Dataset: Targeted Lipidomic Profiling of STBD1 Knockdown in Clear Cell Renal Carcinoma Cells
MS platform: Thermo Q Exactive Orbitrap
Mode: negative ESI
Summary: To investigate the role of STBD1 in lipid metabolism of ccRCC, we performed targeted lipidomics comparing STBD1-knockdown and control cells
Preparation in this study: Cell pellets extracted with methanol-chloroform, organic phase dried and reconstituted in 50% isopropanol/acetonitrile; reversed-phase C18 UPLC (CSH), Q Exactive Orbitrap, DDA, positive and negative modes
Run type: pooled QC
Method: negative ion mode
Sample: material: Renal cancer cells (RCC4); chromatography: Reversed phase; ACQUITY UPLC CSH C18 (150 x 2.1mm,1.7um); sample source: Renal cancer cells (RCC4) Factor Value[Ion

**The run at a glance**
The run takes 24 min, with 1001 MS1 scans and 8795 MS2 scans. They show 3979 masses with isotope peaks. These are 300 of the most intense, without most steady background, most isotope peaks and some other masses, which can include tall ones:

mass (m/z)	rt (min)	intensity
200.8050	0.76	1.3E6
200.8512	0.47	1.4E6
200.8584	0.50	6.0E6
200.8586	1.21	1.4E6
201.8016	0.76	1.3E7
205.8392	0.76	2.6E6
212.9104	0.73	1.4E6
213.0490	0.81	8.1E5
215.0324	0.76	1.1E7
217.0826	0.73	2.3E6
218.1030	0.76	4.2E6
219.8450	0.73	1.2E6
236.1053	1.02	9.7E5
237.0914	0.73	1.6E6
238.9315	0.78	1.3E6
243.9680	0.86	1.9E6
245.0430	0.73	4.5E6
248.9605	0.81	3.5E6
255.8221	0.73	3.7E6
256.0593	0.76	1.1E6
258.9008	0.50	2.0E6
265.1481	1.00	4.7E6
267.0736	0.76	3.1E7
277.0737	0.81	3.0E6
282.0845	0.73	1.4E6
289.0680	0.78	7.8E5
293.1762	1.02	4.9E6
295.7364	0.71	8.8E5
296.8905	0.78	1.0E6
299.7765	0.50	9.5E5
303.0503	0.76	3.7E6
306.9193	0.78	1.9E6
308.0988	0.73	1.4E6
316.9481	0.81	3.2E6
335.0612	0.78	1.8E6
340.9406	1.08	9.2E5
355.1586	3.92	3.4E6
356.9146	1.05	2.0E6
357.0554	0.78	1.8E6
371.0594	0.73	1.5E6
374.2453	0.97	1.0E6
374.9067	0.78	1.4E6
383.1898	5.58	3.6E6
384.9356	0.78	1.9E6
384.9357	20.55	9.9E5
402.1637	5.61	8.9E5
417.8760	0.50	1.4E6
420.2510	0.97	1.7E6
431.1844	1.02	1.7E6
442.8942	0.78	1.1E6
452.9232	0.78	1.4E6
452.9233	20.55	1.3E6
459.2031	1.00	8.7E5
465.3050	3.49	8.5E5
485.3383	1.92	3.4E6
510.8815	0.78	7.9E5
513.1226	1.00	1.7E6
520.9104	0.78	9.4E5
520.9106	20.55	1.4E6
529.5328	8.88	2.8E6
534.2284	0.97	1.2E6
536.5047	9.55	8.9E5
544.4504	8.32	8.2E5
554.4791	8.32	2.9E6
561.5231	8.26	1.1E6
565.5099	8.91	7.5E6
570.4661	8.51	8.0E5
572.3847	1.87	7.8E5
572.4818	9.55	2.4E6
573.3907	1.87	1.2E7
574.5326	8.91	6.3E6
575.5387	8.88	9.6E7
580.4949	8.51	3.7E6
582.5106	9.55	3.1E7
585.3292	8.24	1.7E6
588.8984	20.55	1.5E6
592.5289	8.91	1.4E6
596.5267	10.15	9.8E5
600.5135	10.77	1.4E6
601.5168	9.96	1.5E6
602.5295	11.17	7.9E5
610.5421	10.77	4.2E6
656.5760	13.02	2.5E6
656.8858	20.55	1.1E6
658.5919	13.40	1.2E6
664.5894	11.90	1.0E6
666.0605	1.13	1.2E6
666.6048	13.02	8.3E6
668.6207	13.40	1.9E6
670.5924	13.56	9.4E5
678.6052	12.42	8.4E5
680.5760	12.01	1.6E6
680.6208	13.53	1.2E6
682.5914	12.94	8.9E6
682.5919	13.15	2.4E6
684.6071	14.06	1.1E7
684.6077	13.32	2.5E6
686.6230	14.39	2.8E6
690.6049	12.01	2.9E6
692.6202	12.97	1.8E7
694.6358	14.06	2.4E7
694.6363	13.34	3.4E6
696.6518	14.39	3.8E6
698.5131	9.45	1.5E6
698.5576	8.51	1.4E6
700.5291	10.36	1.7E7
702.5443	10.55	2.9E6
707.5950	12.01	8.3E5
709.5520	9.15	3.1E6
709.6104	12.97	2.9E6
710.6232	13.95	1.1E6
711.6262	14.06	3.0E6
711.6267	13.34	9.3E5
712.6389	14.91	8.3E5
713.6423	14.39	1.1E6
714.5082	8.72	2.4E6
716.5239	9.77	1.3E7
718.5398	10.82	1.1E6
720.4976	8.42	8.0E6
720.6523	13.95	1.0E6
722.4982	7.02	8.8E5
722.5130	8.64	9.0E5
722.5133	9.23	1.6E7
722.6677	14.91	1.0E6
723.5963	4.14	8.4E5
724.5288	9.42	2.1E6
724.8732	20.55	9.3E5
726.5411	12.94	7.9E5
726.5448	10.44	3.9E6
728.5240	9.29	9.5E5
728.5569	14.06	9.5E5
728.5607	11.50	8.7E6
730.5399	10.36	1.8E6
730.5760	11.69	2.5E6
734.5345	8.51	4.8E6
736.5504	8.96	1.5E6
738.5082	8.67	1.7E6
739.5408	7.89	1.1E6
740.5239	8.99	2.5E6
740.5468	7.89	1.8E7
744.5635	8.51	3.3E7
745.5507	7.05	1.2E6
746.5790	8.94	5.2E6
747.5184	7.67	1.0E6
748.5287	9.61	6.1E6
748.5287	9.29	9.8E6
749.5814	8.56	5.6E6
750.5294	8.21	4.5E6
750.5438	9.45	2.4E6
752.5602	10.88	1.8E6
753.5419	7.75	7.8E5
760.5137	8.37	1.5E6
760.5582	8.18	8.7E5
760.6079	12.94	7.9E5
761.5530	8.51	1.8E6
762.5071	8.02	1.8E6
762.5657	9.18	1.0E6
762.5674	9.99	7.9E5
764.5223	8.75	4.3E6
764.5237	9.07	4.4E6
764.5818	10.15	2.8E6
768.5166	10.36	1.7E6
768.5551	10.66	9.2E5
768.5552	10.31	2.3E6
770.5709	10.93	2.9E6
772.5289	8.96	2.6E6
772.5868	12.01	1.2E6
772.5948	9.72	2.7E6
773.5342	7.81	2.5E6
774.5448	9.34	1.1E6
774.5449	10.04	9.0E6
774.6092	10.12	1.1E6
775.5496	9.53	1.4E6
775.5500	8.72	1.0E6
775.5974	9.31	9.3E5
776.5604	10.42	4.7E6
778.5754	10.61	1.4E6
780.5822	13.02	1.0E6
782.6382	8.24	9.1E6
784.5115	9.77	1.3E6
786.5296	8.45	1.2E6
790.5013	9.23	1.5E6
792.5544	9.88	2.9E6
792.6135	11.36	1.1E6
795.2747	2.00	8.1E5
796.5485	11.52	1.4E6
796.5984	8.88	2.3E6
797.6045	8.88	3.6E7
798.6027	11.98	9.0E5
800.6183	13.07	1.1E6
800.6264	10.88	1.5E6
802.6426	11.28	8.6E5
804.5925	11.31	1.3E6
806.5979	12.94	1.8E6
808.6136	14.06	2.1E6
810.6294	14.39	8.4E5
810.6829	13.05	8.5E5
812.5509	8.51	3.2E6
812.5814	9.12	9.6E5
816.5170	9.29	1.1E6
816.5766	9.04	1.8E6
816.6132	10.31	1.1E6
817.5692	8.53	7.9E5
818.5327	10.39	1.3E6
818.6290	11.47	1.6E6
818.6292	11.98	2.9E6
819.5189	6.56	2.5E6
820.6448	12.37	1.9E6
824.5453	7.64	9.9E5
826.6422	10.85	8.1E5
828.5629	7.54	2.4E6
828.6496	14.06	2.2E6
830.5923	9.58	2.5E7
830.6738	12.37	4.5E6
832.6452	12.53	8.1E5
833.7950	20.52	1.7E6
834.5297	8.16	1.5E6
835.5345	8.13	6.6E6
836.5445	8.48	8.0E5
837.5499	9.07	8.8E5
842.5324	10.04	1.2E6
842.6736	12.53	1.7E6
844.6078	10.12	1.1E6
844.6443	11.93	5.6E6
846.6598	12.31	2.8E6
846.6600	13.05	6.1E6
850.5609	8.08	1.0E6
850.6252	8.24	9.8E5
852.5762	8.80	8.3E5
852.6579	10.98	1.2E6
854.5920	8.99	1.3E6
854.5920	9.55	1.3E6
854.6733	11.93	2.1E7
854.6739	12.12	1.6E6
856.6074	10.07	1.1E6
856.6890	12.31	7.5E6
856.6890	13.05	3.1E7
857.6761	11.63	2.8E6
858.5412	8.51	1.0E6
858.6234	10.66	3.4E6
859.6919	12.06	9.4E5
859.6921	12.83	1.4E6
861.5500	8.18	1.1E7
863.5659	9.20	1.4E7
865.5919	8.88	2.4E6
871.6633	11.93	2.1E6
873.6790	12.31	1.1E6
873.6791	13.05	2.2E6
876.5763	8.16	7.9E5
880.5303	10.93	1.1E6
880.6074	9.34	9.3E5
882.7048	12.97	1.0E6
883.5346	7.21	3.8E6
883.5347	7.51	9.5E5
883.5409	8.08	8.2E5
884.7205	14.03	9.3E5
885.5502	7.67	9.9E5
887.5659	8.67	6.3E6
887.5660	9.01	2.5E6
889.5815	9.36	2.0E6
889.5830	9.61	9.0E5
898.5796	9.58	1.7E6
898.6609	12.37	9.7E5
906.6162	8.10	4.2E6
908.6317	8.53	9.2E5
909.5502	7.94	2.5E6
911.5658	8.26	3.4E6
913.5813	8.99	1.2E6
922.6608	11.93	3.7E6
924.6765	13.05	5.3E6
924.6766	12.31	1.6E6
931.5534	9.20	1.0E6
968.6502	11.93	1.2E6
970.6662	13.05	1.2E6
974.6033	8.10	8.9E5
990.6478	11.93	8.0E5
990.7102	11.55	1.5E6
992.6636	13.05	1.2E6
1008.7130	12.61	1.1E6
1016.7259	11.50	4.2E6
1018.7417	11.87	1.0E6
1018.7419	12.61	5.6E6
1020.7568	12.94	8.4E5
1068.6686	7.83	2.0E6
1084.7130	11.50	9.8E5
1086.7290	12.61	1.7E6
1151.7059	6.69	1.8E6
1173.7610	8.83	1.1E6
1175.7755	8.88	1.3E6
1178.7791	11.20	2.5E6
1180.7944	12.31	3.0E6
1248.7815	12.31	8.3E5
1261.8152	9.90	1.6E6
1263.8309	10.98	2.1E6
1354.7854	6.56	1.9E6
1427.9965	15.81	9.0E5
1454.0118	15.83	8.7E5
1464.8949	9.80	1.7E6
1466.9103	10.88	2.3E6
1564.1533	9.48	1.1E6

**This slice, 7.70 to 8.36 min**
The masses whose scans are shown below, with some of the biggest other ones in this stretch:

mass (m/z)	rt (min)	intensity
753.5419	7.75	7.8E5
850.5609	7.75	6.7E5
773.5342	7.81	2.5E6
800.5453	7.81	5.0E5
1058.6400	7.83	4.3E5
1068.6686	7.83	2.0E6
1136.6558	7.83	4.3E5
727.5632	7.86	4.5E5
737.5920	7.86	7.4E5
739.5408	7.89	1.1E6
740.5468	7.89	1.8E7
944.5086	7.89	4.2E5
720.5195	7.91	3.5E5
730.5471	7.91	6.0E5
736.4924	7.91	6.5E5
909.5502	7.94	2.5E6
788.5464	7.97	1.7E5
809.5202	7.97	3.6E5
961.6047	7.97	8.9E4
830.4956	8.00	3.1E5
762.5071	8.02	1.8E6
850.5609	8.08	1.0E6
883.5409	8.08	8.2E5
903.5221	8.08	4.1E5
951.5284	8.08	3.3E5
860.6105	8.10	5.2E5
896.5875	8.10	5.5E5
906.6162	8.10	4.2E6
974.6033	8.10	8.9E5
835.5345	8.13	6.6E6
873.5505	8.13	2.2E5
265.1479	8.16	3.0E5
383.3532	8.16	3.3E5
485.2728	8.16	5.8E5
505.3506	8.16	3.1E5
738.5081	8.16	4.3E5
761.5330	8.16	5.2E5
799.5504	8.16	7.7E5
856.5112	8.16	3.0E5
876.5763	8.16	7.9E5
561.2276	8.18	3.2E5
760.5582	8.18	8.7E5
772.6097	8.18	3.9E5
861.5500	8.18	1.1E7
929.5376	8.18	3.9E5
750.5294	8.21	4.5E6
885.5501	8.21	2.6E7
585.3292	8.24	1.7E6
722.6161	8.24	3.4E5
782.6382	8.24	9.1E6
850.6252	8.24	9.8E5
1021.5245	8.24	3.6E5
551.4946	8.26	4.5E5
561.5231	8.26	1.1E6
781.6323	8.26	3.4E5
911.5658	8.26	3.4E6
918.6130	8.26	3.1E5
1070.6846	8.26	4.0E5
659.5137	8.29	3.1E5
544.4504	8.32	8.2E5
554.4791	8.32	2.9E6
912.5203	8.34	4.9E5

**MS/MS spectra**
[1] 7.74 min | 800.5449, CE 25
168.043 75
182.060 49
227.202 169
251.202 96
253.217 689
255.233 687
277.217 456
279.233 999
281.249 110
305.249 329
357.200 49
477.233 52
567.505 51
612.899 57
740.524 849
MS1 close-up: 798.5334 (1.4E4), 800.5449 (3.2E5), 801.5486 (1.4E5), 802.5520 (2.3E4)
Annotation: PC 34:3, C42H78NO8P, [M+HCOO]-; phosphatidylcholine by its class-specific fragments.
Annotated peaks: 168.043 = C4H11NO4P- | 182.060 = C12H8NO- | 227.202 = C14H27O2- | 251.202 = C16H27O2- | 253.217 = C16H29O2- | 255.233 = C16H31O2- | 277.217 = C18H29O2- | 279.233 = C18H31O2- | 281.249 = C18H33O2- | 305.249 = C20H33O2- | 740.524 = C41H75NO8P- (loss of C2H4O2)

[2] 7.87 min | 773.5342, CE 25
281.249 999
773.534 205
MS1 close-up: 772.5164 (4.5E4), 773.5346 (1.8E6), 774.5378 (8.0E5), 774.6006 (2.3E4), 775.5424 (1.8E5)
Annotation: C42H78O10P-; most likely C42H79O10P as [M-H]-. No structure assigned. Confidence 0.99.
Annotated peaks: 281.249 = C18H33O2- | 773.534 = C42H78O10P- (precursor)

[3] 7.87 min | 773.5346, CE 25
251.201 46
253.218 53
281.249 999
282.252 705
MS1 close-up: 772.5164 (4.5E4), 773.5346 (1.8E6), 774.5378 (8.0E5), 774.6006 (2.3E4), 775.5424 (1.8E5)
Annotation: [M-H]- of PG 18:1_18:1, C42H79O10P (rule-based lipid annotation). Chain lengths come from the fragments; sn-positions and double-bond positions are open.
Annotated peaks: 251.201 = C16H27O2- | 253.218 = C16H29O2- | 281.249 = C18H33O2-

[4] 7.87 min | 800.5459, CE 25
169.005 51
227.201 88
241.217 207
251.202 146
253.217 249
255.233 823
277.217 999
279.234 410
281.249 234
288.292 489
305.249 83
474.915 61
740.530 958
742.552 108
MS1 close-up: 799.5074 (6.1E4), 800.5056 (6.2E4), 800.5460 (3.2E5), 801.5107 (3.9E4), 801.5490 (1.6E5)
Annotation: Ion formula C43H79NO10P-; adduct and structure open. Confidence 1.00.
Annotated peaks: 169.005 = C7H6O3P- | 227.201 = C14H27O2- | 241.217 = C15H29O2- | 251.202 = C16H27O2- | 253.217 = C16H29O2- | 255.233 = C16H31O2- | 277.217 = C18H29O2- | 279.234 = C18H31O2- | 281.249 = C18H33O2- | 305.249 = C20H33O2- | 742.552 = C42H79O8P-•

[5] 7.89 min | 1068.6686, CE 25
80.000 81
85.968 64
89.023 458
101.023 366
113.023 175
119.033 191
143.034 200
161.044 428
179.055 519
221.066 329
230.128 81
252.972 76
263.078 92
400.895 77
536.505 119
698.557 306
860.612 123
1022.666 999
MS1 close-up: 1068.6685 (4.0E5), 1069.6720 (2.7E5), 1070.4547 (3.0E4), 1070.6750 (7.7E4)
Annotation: Ion formula C53H98NO20-; adduct and structure open. Confidence 0.97. Likely class: Sphingolipids.
Annotated peaks: 179.055 = C6H11O6- | 221.066 = C8H13O7- | 698.557 = C40H76NO8- | 860.612 = C46H86NO13- | 1022.666 = C52H96NO18- (loss of CH2O2)

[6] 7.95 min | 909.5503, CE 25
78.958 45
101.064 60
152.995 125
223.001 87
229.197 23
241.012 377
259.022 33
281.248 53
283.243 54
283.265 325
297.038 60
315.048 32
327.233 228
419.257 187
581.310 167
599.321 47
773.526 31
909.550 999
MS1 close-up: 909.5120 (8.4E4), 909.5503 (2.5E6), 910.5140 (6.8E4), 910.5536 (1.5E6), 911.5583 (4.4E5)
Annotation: The fragments point to phosphatidylinositol: PI 18:0_22:6, C49H83O13P, [M-H]-.
Annotated peaks: 152.995 = C3H6O5P- | 223.001 = C6H8O7P- | 229.197 = C17H25- | 241.012 = C6H10O8P- | 259.022 = C6H12O9P- | 281.248 = C18H33O2- | 283.243 = C21H31- | 283.265 = C18H35O2- | 297.038 = C9H14O9P- | 315.048 = C9H16O10P- | 327.233 = C22H31O2- | 419.257 = C21H40O6P- | 581.310 = C27H50O11P- | 909.550 = C49H82O13P- (precursor)

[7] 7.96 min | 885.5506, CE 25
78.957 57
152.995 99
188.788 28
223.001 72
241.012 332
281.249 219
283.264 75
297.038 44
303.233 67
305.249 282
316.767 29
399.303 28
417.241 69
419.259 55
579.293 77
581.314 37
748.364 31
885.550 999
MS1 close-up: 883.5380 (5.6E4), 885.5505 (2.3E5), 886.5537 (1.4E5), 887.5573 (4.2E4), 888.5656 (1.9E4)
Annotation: Level 3: PI 18:1_20:3 | C47H83O13P | [M-H]-. Chain lengths come from the fragments; sn-positions and double-bond positions are open.
Annotated peaks: 223.001 = C6H8O7P- | 241.012 = C6H10O8P- | 281.249 = C18H33O2- | 283.264 = C18H35O2- | 297.038 = C9H14O9P- | 303.233 = C20H31O2- | 305.249 = C20H33O2- | 399.303 = C23H44O3P- | 417.241 = C21H38O6P- | 419.259 = C28H35O3- | 579.293 = C27H48O11P- | 885.550 = C47H82O13P- (precursor)

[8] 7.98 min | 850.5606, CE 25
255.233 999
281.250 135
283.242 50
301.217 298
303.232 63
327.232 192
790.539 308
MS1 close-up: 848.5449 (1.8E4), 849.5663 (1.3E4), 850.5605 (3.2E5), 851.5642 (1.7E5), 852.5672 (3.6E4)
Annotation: [M+HCOO]- of PC 38:6, C46H80NO8P (rule-based lipid annotation).
Annotated peaks: 255.233 = C16H31O2- | 281.250 = C18H33O2- | 283.242 = C21H31- | 301.217 = C20H29O2- | 303.232 = C20H31O2- | 327.232 = C22H31O2- | 790.539 = C45H77NO8P- (loss of C2H4O2)

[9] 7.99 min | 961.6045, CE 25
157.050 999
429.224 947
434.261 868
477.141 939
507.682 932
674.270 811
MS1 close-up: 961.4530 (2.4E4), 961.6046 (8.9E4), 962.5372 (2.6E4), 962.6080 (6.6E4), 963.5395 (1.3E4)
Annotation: Tentative composition C57H85O12-. This ion alone may not settle the call. Confidence 0.79.
Annotated peaks: 157.050 = C7H9O4- | 429.224 = C32H29O- | 434.261 = C32H34O-• | 477.141 = C23H25O11-

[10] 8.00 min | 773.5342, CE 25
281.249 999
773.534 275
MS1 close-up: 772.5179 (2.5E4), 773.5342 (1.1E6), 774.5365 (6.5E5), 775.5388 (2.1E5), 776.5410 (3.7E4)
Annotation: [M-H]- of PG 18:1_18:1, C42H79O10P (rule-based lipid annotation). Double-bond positions are not determined.
Annotated peaks: 281.249 = C18H33O2- | 773.534 = C42H78O10P- (precursor)

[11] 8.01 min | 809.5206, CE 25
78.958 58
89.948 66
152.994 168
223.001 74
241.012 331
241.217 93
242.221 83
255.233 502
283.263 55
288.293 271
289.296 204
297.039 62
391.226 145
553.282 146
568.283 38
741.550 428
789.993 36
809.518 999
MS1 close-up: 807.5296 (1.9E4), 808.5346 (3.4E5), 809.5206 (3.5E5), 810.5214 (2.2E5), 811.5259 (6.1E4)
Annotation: Lipid: PI 16:0_16:0 (C41H79O13P, [M-H]-).
Annotated peaks: 223.001 = C6H8O7P- | 241.012 = C6H10O8P- | 241.217 = C15H29O2- | 255.233 = C16H31O2- | 283.263 = C18H35O2- | 297.039 = C9H14O9P- | 391.226 = C19H36O6P- | 809.518 = C41H78O13P- (precursor)

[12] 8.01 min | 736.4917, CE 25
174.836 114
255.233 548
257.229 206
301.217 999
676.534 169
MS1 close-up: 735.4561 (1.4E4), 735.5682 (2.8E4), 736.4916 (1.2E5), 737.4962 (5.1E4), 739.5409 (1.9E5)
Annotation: C41H71NO8P-; most likely C41H72NO8P as [M-H]-. No structure assigned. Confidence 0.97.
Annotated peaks: 255.233 = C16H31O2- | 301.217 = C20H29O2-

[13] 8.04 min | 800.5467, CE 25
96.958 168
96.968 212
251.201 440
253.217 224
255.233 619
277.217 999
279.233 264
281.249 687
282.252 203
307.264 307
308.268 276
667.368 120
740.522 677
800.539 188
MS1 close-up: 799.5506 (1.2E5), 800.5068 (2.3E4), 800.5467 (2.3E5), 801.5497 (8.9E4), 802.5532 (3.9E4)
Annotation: phosphatidylcholine; PC 34:3; C42H78NO8P; [M+HCOO]-.
Annotated peaks: 251.201 = C16H27O2- | 253.217 = C16H29O2- | 255.233 = C16H31O2- | 277.217 = C18H29O2- | 279.233 = C18H31O2- | 281.249 = C18H33O2- | 307.264 = C20H35O2- | 740.522 = C41H75NO8P- (loss of C2H4O2) | 800.539 = C43H79NO10P- (precursor)

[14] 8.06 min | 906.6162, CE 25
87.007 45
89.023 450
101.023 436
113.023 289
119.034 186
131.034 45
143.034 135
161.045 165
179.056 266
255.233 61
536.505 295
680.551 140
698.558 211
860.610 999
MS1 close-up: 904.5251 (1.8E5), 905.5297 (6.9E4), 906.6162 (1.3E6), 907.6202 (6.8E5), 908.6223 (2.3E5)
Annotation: Ion formula C47H88NO15-; adduct and structure open. Confidence 0.97.
Annotated peaks: 143.034 = C6H7O4- | 161.045 = C6H9O5- | 179.056 = C6H11O6- | 255.233 = C16H31O2- | 536.505 = C34H66NO3- | 698.558 = C40H76NO8- | 860.610 = C46H86NO13- (loss of CH2O2)

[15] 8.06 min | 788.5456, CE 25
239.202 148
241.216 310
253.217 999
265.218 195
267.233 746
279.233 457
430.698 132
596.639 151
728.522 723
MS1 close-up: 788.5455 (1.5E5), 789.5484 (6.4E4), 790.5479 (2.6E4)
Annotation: Lipid: PC 33:2 (C41H78NO8P, [M+HCOO]-).
Annotated peaks: 239.202 = C15H27O2- | 241.216 = C15H29O2- | 253.217 = C16H29O2- | 265.218 = C17H29O2- | 267.233 = C17H31O2- | 279.233 = C18H31O2- | 728.522 = C40H75NO8P- (loss of C2H4O2)

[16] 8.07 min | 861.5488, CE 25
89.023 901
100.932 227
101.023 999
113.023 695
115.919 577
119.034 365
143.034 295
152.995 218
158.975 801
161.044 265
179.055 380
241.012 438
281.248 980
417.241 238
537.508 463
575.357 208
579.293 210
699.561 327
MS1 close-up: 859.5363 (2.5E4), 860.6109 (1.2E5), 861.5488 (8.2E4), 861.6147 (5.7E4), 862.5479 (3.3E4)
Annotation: PI 18:1_18:1, C45H83O13P, [M-H]-; phosphatidylinositol by its class-specific fragments. Chain lengths come from the fragments; sn-positions and double-bond positions are open.
Annotated peaks: 143.034 = C6H7O4- | 152.995 = C3H6O5P- | 179.055 = C6H11O6- | 241.012 = C6H10O8P- | 281.248 = C18H33O2- | 417.241 = C21H38O6P- | 575.357 = C26H56O11P- | 579.293 = C27H48O11P-

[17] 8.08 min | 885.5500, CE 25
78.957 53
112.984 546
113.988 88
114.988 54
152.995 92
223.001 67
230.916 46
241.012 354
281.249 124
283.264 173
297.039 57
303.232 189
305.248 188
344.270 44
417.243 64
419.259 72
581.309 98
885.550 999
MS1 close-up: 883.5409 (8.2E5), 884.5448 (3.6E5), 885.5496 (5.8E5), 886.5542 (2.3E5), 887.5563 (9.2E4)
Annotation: Level 3: PI 38:4 | C47H83O13P | [M-H]-.
Annotated peaks: 152.995 = C3H6O5P- | 223.001 = C6H8O7P- | 241.012 = C6H10O8P- | 281.249 = C18H33O2- | 283.264 = C18H35O2- | 297.039 = C9H14O9P- | 303.232 = C20H31O2- | 305.248 = C20H33O2- | 417.243 = C28H33O3- | 419.259 = C28H35O3- | 581.309 = C27H50O11P- | 885.550 = C47H82O13P- (precursor)

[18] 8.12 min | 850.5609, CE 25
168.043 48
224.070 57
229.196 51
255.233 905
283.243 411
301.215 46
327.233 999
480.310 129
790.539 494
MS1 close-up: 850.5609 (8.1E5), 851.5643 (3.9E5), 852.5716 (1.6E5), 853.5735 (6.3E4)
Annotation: Level 3: PC 16:0_22:6 | C46H80NO8P | [M+HCOO]-.
Annotated peaks: 168.043 = C4H11NO4P- | 224.070 = C7H15NO5P- | 229.196 = C17H25- | 255.233 = C16H31O2- | 283.243 = C21H31- | 327.233 = C22H31O2- | 480.310 = C23H47NO7P- | 790.539 = C45H77NO8P- (loss of C2H4O2)

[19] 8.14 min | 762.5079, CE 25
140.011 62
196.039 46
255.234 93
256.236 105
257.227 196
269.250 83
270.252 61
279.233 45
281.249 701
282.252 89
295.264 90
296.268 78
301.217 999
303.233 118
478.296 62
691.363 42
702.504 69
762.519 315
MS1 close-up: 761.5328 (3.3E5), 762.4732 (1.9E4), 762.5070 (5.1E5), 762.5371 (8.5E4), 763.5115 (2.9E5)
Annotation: The fragments point to phosphatidylethanolamine: PE 18:1_20:5, C43H74NO8P, [M-H]-.
Annotated peaks: 255.234 = C16H31O2- | 257.227 = C19H29- | 279.233 = C18H31O2- | 281.249 = C18H33O2- | 295.264 = C19H35O2- | 301.217 = C20H29O2- | 303.233 = C20H31O2-

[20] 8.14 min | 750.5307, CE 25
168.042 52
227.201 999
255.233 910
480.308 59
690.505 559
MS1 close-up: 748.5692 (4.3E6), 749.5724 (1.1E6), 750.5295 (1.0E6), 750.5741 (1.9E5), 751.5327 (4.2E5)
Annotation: Level 3: PC 14:0_16:0 | C38H76NO8P | [M+HCOO]-.
Annotated peaks: 227.201 = C14H27O2- | 255.233 = C16H31O2-

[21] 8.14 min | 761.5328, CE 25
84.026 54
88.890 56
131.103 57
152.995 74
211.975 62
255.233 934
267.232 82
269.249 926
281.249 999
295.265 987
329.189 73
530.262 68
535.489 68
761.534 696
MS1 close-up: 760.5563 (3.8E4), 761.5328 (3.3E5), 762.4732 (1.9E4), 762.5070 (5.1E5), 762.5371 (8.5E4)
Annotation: Level 3: PG 35:1 | C41H79O10P | [M-H]-.
Annotated peaks: 255.233 = C16H31O2- | 267.232 = C17H31O2- | 269.249 = C17H33O2- | 281.249 = C18H33O2- | 295.265 = C19H35O2- | 329.189 = C17H30O4P- | 535.489 = C38H63O- | 761.534 = C41H78O10P- (precursor)

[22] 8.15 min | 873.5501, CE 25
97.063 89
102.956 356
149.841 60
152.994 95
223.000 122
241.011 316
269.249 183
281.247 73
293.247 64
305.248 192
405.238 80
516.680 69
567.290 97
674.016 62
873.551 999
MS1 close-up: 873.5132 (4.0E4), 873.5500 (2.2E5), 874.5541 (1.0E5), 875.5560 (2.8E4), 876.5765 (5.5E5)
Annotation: PI 17:0_20:3, C46H83O13P, [M-H]-; phosphatidylinositol by its class-specific fragments.
Annotated peaks: 269.249 = C17H33O2- | 305.248 = C20H33O2- | 873.551 = C46H82O13P- (precursor)

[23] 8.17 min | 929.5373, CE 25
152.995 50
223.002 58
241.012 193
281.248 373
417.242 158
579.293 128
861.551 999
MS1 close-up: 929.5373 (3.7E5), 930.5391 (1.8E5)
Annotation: Elutes with scan 16, and the two masses fit one molecule, C45H83O13P, as [M-H]- there and [M-H+HCOONa]- here. Lipid PI 36:2 (C45H83O13P, [M-H+HCOONa]-); chains and positions are not fixed. This ion alone may not settle the call. Confidence 0.91.
Annotated peaks: 281.248 = C18H33O2- | 861.551 = C45H82O13P- (loss of CHNaO2)

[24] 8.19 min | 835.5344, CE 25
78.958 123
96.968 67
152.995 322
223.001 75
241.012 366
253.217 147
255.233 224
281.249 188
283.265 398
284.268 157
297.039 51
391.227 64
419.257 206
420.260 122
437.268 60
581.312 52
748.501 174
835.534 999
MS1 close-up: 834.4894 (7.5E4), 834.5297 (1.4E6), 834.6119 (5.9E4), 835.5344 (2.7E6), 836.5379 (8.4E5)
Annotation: phosphatidylinositol; PI 34:1; C43H81O13P; [M-H]-.
Annotated peaks: 152.995 = C3H6O5P- | 223.001 = C6H8O7P- | 241.012 = C6H10O8P- | 253.217 = C16H29O2- | 255.233 = C16H31O2- | 281.249 = C18H33O2- | 283.265 = C18H35O2- | 297.039 = C9H14O9P- | 391.227 = C26H31O3- | 419.257 = C21H40O6P- | 835.534 = C43H80O13P- (precursor)

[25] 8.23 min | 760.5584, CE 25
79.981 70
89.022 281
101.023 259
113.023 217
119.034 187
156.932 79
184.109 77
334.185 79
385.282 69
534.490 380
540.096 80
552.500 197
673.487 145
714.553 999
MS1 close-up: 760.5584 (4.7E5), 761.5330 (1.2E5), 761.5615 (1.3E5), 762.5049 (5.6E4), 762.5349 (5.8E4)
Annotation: Ion formula C41H78NO11-; adduct and structure open. Confidence 1.00.
Annotated peaks: 534.490 = C34H64NO3- | 552.500 = C34H66NO4- | 673.487 = C37H69O10- (loss of C4H9NO) | 714.553 = C40H76NO9- (loss of CH2O2)

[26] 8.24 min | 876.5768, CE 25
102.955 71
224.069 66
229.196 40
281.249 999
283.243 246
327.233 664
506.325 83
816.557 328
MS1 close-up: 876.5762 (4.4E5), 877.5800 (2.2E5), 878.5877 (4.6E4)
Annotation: The fragments point to phosphatidylcholine: PC 18:1_22:6, C48H82NO8P, [M+HCOO]-.
Annotated peaks: 224.069 = C7H15NO5P- | 229.196 = C17H25- | 281.249 = C18H33O2- | 283.243 = C21H31- | 327.233 = C22H31O2- | 506.325 = C25H49NO7P- | 816.557 = C47H79NO8P- (loss of C2H4O2)

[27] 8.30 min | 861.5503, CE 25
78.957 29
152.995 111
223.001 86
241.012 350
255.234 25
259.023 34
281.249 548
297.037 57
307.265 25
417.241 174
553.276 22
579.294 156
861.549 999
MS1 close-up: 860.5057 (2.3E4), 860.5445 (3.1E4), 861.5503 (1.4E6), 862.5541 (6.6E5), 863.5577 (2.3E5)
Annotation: Level 3: PI 18:1_18:1 | C45H83O13P | [M-H]-. Chain lengths come from the fragments; sn-positions and double-bond positions are open.
Annotated peaks: 223.001 = C6H8O7P- | 241.012 = C6H10O8P- | 255.234 = C16H31O2- | 259.023 = C6H12O9P- | 281.249 = C18H33O2- | 307.265 = C20H35O2- | 417.241 = C21H38O6P- | 579.294 = C27H48O11P- | 861.549 = C45H82O13P- (precursor)

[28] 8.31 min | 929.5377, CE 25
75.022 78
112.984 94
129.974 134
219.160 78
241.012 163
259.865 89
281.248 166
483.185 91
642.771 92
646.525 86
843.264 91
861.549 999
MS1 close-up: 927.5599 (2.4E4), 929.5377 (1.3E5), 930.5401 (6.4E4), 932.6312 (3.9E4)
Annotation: This mass peaks at the same time as that of scan 16, and the two masses fit one molecule, C45H83O13P, as [M-H]- there and [M-H+HCOONa]- here. Lipid PI 36:2 (C45H83O13P, [M-H+HCOONa]-); chains and positions are not fixed. This ion alone may not settle the call. Confidence 0.92.
Annotated peaks: 219.160 = C11H23O4- | 281.248 = C18H33O2-

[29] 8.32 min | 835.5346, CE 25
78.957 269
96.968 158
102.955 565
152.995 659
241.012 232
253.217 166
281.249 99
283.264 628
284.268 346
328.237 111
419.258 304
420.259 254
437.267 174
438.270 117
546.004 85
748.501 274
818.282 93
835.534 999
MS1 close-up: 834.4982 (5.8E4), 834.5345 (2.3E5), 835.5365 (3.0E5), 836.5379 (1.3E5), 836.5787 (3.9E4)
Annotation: The fragments point to phosphatidylinositol: PI 16:1_18:0, C43H81O13P, [M-H]-.
Annotated peaks: 152.995 = C3H6O5P- | 241.012 = C6H10O8P- | 253.217 = C16H29O2- | 281.249 = C18H33O2- | 283.264 = C18H35O2- | 419.258 = C21H40O6P- | 437.267 = C21H42O7P- | 835.534 = C43H80O13P- (precursor)

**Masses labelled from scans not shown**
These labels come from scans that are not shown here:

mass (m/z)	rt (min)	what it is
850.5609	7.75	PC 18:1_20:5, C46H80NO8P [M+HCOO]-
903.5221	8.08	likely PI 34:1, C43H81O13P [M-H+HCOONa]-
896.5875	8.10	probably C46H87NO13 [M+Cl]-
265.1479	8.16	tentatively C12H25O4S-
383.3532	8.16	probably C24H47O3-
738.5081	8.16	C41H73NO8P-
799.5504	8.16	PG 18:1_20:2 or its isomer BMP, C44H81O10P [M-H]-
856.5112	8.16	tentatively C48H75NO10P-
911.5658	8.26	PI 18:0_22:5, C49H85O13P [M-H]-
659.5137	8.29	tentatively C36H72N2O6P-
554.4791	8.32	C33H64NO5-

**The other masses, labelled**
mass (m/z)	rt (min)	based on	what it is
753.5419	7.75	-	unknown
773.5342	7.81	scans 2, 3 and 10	PG 18:1_18:1 or its isomer BMP, C42H79O10P [M-H]-
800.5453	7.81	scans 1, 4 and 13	PC 34:3, C42H78NO8P [M+HCOO]-
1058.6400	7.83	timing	probably [M+Cl]- of the molecule that gives 1068.6686 (C52H97NO18)
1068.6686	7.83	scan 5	C53H98NO20-, which with 1058.6400 and 1136.6558 fits [M+HCOO]- of C52H97NO18
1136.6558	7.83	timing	probably [M+HCOO+HCOONa]- of the molecule that gives 1068.6686 (C52H97NO18)
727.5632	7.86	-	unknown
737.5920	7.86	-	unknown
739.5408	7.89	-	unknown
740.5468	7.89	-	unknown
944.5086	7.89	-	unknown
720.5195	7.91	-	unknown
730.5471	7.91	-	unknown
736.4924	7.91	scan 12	probably C41H72NO8P [M-H]-
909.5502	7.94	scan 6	PI 18:0_22:6, C49H83O13P [M-H]-
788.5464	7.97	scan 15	PC 33:2, C41H78NO8P [M+HCOO]-
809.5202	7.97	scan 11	PI 16:0_16:0, C41H79O13P [M-H]-
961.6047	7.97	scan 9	tentatively C57H85O12-
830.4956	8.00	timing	probably [M-H+HCOONa]- of the molecule that gives 762.5071 (PE 18:1_20:5)
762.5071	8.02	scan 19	PE 18:1_20:5, C43H74NO8P [M-H]-
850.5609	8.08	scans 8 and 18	PC 38:6, C46H80NO8P [M+HCOO]-
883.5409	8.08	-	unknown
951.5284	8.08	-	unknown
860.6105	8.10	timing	probably [M-H]- of the molecule that gives 896.5875 (C46H87NO13)
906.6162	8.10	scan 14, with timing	probably [M+HCOO]- of the molecule that gives 896.5875 (C46H87NO13)
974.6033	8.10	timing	probably [M+CF3COO]- of the molecule that gives 896.5875 (C46H87NO13)
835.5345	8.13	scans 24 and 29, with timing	probably [M-H]- of the molecule that gives 903.5221 (likely PI 34:1)
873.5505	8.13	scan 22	PI 17:0_20:3, C46H83O13P [M-H]-
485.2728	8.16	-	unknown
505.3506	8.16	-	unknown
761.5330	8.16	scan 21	PG 35:1 or its isomer BMP, C41H79O10P [M-H]-
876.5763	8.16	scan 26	PC 18:1_22:6, C48H82NO8P [M+HCOO]-
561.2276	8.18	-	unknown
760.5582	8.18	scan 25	C41H78NO11-
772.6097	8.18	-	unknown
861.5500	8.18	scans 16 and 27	PI 18:1_18:1, C45H83O13P [M-H]-
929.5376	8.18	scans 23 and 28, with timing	probably [M-H+HCOONa]- of the molecule that gives 861.5500 (PI 18:1_18:1)
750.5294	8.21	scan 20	PC 14:0_16:0, C38H76NO8P [M+HCOO]-
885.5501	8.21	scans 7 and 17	PI 18:1_20:3, C47H83O13P [M-H]-
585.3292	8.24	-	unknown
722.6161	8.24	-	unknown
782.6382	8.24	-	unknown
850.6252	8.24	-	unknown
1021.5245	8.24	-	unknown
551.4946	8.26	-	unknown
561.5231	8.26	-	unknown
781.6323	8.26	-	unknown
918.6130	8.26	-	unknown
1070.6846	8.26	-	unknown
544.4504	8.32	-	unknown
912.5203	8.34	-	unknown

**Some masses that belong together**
- At 7.83 min, 3 masses probably come from one molecule, C52H97NO18: 1068.6686 [M+HCOO]-, 1058.6400 [M+Cl]- and 1136.6558 [M+HCOO+HCOONa]-.
- At 8.02 min, 2 masses probably come from one molecule, PE 18:1_20:5 (C43H74NO8P): 762.5071 [M-H]- and 830.4956 [M-H+HCOONa]-.
- At 8.08 min, 2 masses probably come from one molecule, likely PI 34:1 (C43H81O13P): 903.5221 [M-H+HCOONa]- and 835.5345 [M-H]-.
- At 8.10 min, 4 masses probably come from one molecule, C46H87NO13: 896.5875 [M+Cl]-, 860.6105 [M-H]-, 906.6162 [M+HCOO]- and 974.6033 [M+CF3COO]-.
- At 8.18 min, 2 masses probably come from one molecule, PI 18:1_18:1 (C45H83O13P): 861.5500 [M-H]- and 929.5376 [M-H+HCOONa]-.